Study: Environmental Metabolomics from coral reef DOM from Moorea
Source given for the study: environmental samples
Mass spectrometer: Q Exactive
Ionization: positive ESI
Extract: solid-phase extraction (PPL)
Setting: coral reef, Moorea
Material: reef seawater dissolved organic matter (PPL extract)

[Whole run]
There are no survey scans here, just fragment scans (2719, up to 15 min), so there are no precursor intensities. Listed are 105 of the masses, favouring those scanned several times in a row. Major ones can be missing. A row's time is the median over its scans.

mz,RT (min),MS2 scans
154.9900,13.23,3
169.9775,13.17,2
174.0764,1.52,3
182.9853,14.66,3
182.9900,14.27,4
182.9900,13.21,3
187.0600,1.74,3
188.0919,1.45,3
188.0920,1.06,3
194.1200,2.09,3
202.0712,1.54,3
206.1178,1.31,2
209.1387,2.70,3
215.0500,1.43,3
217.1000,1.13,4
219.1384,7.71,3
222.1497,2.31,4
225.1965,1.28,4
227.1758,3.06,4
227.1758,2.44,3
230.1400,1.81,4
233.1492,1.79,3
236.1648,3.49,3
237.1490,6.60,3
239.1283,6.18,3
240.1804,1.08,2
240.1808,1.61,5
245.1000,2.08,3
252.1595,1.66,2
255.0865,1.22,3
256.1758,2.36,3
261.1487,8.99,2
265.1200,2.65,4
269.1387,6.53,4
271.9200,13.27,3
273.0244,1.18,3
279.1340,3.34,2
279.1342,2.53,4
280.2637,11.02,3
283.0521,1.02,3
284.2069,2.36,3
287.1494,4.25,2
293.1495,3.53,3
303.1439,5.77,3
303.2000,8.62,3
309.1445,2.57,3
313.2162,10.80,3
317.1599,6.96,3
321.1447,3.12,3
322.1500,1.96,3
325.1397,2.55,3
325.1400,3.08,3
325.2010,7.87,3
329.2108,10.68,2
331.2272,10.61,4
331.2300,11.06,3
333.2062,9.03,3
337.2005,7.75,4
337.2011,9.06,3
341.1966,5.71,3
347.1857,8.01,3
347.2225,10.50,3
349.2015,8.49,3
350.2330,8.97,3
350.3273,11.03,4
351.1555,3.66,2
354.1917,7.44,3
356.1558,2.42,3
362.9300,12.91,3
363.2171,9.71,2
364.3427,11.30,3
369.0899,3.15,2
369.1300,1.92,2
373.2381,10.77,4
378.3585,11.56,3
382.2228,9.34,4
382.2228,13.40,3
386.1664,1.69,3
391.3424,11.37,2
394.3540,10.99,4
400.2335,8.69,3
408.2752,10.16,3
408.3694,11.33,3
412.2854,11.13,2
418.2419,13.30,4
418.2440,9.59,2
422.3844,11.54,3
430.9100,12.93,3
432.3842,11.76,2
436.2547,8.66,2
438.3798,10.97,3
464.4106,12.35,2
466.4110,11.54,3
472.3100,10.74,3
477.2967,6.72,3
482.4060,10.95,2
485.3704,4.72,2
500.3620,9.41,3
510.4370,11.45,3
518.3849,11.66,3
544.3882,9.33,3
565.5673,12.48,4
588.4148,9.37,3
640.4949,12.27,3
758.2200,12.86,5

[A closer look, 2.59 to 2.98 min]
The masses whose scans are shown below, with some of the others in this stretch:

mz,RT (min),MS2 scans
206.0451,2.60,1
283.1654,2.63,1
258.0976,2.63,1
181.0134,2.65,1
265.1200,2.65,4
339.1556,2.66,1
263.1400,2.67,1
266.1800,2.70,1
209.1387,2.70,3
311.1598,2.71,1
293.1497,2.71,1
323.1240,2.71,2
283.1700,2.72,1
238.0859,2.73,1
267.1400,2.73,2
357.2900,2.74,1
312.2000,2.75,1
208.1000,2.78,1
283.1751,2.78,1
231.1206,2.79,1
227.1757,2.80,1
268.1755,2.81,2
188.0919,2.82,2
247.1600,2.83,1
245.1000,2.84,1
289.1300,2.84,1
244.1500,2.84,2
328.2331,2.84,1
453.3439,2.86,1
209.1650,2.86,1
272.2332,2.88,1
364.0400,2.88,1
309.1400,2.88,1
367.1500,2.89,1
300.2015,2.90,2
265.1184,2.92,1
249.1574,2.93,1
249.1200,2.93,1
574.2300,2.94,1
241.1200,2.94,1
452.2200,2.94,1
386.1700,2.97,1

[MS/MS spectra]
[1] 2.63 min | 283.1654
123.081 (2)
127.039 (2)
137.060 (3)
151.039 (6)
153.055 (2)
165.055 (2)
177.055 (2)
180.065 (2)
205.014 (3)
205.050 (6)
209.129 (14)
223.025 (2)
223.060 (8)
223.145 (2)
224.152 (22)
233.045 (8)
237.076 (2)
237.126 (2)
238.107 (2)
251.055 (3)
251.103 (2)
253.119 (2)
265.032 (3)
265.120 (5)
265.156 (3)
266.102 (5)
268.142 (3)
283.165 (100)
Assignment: Mass differences fit H2O to 265.156. Fragment formulas: 265.156 C14H21N2O3+, 253.119 C12H17N2O4+, 223.145 C12H19N2O2+, 209.129 C11H17N2O2+, 151.039 C8H7O3+, 137.060 C8H9O2+. Ion formula probably C14H23N2O4+.

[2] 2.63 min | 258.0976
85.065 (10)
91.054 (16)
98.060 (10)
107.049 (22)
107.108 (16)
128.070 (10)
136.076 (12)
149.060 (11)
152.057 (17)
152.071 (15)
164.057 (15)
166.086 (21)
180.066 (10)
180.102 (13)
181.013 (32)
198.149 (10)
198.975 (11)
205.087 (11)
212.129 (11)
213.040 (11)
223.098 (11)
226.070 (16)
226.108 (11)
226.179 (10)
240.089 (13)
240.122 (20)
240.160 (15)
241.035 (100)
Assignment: Mass differences fit C2H7N to 213.040. Ion formula probably C12H12N5O2+. This scan alone may not settle the call.

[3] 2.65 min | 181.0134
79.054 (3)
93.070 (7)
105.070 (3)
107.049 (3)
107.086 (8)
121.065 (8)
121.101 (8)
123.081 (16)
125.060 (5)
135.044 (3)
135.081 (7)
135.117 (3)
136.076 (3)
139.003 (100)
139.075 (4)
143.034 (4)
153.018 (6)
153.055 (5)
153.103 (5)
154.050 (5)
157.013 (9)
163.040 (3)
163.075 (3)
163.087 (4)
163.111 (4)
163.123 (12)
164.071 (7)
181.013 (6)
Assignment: Mass differences fit C2H2O to 139.003. Ion formula probably C8H5O5+.

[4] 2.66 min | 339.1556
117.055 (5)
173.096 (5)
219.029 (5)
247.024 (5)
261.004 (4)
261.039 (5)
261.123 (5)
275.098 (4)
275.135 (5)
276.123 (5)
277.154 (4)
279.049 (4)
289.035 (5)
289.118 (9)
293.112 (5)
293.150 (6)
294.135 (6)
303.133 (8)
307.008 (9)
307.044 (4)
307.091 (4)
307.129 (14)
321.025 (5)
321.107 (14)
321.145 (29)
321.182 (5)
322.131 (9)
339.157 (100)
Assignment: Mass differences fit H2O to 321.145, CH4O to 307.129, CH3NO to 294.135, CH2O2 to 293.150. Fragments: 321.145 C16H21N2O5+, 307.129 C15H19N2O5+, 303.133 C16H19N2O4+, 289.118 C15H17N2O4+. Ion formula probably C16H23N2O6+.

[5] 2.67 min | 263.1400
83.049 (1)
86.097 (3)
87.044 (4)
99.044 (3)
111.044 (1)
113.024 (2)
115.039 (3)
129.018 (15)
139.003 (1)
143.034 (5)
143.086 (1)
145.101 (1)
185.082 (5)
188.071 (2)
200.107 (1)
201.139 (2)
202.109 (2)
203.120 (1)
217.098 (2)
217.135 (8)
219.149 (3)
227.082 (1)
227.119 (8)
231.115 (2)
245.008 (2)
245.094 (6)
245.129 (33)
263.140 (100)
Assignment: Mass differences fit H2O to 245.129, 2 H2O to 227.119, CH2O2 to 217.135. The ion is C14H19N2O3+. This scan alone may not settle the call.

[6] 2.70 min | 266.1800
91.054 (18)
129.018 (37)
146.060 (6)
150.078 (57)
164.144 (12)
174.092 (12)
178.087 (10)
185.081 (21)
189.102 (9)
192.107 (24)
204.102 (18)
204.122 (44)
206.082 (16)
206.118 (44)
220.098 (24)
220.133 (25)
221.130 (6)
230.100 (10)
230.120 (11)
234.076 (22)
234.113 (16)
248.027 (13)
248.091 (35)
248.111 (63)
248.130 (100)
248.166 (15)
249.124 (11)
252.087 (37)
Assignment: No confident formula. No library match.

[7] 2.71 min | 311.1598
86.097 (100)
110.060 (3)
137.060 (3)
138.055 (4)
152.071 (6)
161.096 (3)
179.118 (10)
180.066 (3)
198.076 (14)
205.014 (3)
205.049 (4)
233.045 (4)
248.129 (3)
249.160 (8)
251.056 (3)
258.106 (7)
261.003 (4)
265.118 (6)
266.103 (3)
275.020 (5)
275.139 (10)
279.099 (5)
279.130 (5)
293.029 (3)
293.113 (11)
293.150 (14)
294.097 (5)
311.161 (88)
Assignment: Mass differences fit H2O to 293.150, C5H8O4 to 179.118. Peaks explained: 293.150 C15H21N2O4+, 86.097 C5H12N+. C15H23N2O5+; most likely C15H22N2O5 as [M+H]+. No structure assigned.

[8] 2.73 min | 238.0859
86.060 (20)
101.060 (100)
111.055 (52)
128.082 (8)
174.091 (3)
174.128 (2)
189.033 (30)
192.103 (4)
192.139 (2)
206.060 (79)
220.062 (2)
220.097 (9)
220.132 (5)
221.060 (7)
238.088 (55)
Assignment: Mass differences fit CH4O to 206.060. Candidate ion formulas, none certain: C7H16N3O4S+ 0.70. The first would be C7H15N3O4S as [M+H]+. Assuming C7H16N3O4S+: assigned product ions: 206.060 C6H12N3O3S+, 189.033 C6H9N2O3S+, 128.082 C5H10N3O+, 111.055 C5H7N2O+, 101.060 C5H9O2+, 86.060 C4H8NO+. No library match.

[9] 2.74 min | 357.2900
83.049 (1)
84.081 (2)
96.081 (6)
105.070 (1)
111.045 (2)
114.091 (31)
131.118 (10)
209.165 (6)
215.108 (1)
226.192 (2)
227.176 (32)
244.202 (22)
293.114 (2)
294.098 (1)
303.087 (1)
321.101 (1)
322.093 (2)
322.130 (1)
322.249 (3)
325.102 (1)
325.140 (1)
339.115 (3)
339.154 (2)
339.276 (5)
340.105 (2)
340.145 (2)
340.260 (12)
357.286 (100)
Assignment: Low-mass fragments fit 131.118 C6H15N2O+, 114.091 C6H12NO+, 111.045 C6H7O2+, 96.081 C6H10N+, 84.081 C5H10N+. No confident formula. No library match.

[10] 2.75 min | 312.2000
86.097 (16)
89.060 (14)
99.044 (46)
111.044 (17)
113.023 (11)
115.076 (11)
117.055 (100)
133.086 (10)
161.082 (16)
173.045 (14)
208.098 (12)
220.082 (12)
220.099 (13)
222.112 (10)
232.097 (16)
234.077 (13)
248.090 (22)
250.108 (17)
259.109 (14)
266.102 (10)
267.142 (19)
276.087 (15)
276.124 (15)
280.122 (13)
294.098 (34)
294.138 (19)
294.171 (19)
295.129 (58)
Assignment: Mass differences fit C2H7N to 267.142. Low-mass fragments fit 115.076 C6H11O2+, 111.044 C6H7O2+, 99.044 C5H7O2+, 89.060 C4H9O2+, 86.097 C5H12N+. No confident formula. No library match.

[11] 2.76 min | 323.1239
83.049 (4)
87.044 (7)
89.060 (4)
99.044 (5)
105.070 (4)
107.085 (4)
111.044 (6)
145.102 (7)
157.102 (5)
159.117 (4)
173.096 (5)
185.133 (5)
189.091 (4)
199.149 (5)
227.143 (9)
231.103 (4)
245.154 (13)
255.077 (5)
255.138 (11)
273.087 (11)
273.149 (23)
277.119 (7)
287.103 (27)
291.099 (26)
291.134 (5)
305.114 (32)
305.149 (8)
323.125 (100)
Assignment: Mass differences fit H2O to 305.114, CH4O to 291.099, 2 H2O to 287.103, CH2O2 to 277.119. Peaks explained: 305.114 C15H17N2O5+, 291.099 C14H15N2O5+, 287.103 C15H15N2O4+, 273.087 C14H13N2O4+, 145.102 C11H13+, 87.044 C4H7O2+. Ion formula probably C15H19N2O6+.

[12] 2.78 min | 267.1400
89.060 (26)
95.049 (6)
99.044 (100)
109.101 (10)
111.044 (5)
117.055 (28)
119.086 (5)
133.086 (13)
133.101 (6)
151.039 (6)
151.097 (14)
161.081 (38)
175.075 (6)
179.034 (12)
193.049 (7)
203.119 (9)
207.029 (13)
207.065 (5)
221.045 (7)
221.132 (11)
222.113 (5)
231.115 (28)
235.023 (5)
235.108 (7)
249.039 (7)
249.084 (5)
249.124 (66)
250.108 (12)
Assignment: Low-mass fragments fit 109.101 C8H13+, 99.044 C5H7O2+, 95.049 C6H7O+, 89.060 C4H9O2+. No confident formula. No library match.

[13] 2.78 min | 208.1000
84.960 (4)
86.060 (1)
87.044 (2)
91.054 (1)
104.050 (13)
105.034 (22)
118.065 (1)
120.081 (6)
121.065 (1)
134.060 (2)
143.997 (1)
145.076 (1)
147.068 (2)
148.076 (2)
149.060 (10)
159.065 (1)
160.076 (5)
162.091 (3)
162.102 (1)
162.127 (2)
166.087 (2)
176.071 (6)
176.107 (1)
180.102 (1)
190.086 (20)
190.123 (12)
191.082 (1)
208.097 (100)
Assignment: Assigned product ions: 190.086 C11H12NO2+, 149.060 C9H9O2+, 105.034 C7H5O+, 104.050 C7H6N+. C11H14NO3+; most likely C11H13NO3 as [M+H]+. No structure assigned.

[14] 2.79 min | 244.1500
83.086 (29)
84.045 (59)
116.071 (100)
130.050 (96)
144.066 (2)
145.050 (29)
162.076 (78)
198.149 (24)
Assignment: Low-mass fragments fit 83.086 C6H11+. No confident formula. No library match.

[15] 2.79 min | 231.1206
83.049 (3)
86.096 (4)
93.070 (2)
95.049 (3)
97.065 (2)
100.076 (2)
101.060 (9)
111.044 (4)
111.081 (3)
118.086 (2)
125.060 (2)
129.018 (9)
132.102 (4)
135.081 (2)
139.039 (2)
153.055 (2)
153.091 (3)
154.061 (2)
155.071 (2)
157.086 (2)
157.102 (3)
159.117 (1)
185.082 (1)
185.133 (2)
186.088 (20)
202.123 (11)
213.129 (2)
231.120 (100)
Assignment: Low-mass fragments fit 157.102 C12H13+, 155.071 C8H11O3+, 154.061 C6H8N3O2+, 111.044 C6H7O2+, 86.096 C5H12N+. No confident formula. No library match.

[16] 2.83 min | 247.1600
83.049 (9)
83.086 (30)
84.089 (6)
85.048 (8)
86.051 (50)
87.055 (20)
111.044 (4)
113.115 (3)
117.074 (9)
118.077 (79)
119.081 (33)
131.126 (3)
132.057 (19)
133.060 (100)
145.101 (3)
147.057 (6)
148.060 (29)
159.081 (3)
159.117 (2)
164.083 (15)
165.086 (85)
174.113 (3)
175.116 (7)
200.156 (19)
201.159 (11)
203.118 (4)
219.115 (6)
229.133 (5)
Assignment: No confident formula. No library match.

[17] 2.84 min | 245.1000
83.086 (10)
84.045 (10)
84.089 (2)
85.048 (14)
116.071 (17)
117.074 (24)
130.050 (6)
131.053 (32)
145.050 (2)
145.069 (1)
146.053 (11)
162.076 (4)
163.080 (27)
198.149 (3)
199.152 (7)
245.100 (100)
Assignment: The ion is C9H18NaO6+. This ion alone may not settle the call.

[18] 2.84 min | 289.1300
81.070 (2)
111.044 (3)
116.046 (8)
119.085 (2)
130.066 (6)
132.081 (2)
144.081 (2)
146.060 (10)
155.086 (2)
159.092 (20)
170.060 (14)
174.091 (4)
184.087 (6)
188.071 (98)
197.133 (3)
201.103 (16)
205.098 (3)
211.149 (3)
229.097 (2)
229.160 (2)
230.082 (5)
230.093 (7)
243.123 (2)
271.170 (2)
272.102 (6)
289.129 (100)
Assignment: Peaks explained: 201.103 C12H13N2O+, 188.071 C11H10NO2+, 170.060 C11H8NO+, 159.092 C10H11N2+, 146.060 C9H8NO+, 116.046 C3H6N3O2+. C14H17N4O3+; most likely C14H16N4O3 as [M+H]+. No structure assigned. Likely class: Carboxylic acids and derivatives.

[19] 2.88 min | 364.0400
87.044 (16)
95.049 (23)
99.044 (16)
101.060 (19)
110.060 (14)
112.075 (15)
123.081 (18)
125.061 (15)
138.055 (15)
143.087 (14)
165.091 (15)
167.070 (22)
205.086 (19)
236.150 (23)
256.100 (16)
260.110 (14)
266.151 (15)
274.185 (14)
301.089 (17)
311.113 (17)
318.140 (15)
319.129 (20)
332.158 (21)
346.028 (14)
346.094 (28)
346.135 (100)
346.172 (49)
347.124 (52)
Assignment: Low-mass fragments fit 123.081 C8H11O+, 101.060 C5H9O2+, 99.044 C5H7O2+, 95.049 C6H7O+, 87.044 C4H7O2+. No confident formula. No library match.

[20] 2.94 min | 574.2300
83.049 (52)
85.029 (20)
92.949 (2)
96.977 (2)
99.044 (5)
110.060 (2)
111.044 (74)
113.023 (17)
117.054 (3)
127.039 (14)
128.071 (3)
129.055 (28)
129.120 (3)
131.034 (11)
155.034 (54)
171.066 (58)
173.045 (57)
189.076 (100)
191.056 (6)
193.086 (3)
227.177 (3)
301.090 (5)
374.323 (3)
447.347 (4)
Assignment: Candidate ion formulas, none certain: C29H36NO11+ 0.50. Assuming C29H36NO11+: fragment formulas: 189.076 C8H13O5+, 173.045 C7H9O5+, 171.066 C8H11O4+, 155.034 C7H7O4+, 111.044 C6H7O2+, 83.049 C5H7O+. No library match.

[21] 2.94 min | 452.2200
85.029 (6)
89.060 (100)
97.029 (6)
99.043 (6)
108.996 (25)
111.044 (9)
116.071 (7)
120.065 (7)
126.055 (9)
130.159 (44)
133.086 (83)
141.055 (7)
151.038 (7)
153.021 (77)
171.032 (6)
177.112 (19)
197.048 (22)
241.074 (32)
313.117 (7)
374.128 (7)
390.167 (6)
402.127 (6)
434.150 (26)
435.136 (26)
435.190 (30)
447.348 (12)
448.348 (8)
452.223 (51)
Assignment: Low-mass fragments fit 133.086 C6H13O3+, 130.159 C8H20N+, 120.065 C4H10NO3+, 111.044 C6H7O2+, 89.060 C4H9O2+. No confident formula. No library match.

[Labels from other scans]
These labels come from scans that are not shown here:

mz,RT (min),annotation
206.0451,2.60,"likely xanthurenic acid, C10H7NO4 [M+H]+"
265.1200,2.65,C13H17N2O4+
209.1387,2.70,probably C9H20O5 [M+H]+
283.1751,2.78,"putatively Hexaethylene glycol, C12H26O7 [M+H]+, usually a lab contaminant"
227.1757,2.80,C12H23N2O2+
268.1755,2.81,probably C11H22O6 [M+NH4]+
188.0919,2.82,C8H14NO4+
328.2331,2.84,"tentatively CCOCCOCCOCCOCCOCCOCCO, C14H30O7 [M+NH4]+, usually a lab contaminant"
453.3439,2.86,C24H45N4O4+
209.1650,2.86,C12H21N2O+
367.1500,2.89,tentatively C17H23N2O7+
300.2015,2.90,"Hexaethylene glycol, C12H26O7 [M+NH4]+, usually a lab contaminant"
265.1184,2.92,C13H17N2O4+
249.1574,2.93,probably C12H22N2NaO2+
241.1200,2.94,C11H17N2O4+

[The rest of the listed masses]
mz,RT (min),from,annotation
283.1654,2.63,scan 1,tentatively C14H23N2O4+
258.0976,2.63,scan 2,tentatively C12H12N5O2+
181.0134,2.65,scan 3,tentatively C8H5O5+
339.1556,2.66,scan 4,tentatively C16H23N2O6+
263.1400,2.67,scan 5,probably C14H19N2O3+
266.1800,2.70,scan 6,unknown
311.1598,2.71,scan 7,probably C15H22N2O5 [M+H]+
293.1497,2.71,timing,probably [M+H-H2O]+ of the molecule that gives 311.1598 (C15H22N2O5)
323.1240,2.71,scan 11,tentatively C15H19N2O6+
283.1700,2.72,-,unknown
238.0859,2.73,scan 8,unknown
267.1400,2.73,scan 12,unknown
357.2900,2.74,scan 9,unknown
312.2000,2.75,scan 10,unknown
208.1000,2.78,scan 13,probably C11H13NO3 [M+H]+
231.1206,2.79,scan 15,unknown
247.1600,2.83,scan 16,unknown
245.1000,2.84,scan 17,probably C9H18NaO6+
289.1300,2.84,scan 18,probably C14H16N4O3 [M+H]+
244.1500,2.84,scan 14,unknown
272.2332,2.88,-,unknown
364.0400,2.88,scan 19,unknown
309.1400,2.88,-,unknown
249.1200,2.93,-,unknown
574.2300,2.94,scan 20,unknown
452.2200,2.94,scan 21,unknown
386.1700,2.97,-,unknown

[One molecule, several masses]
- At 2.71 min, 2 masses probably come from one molecule, C15H22N2O5: 311.1598 [M+H]+ and 293.1497 [M+H-H2O]+.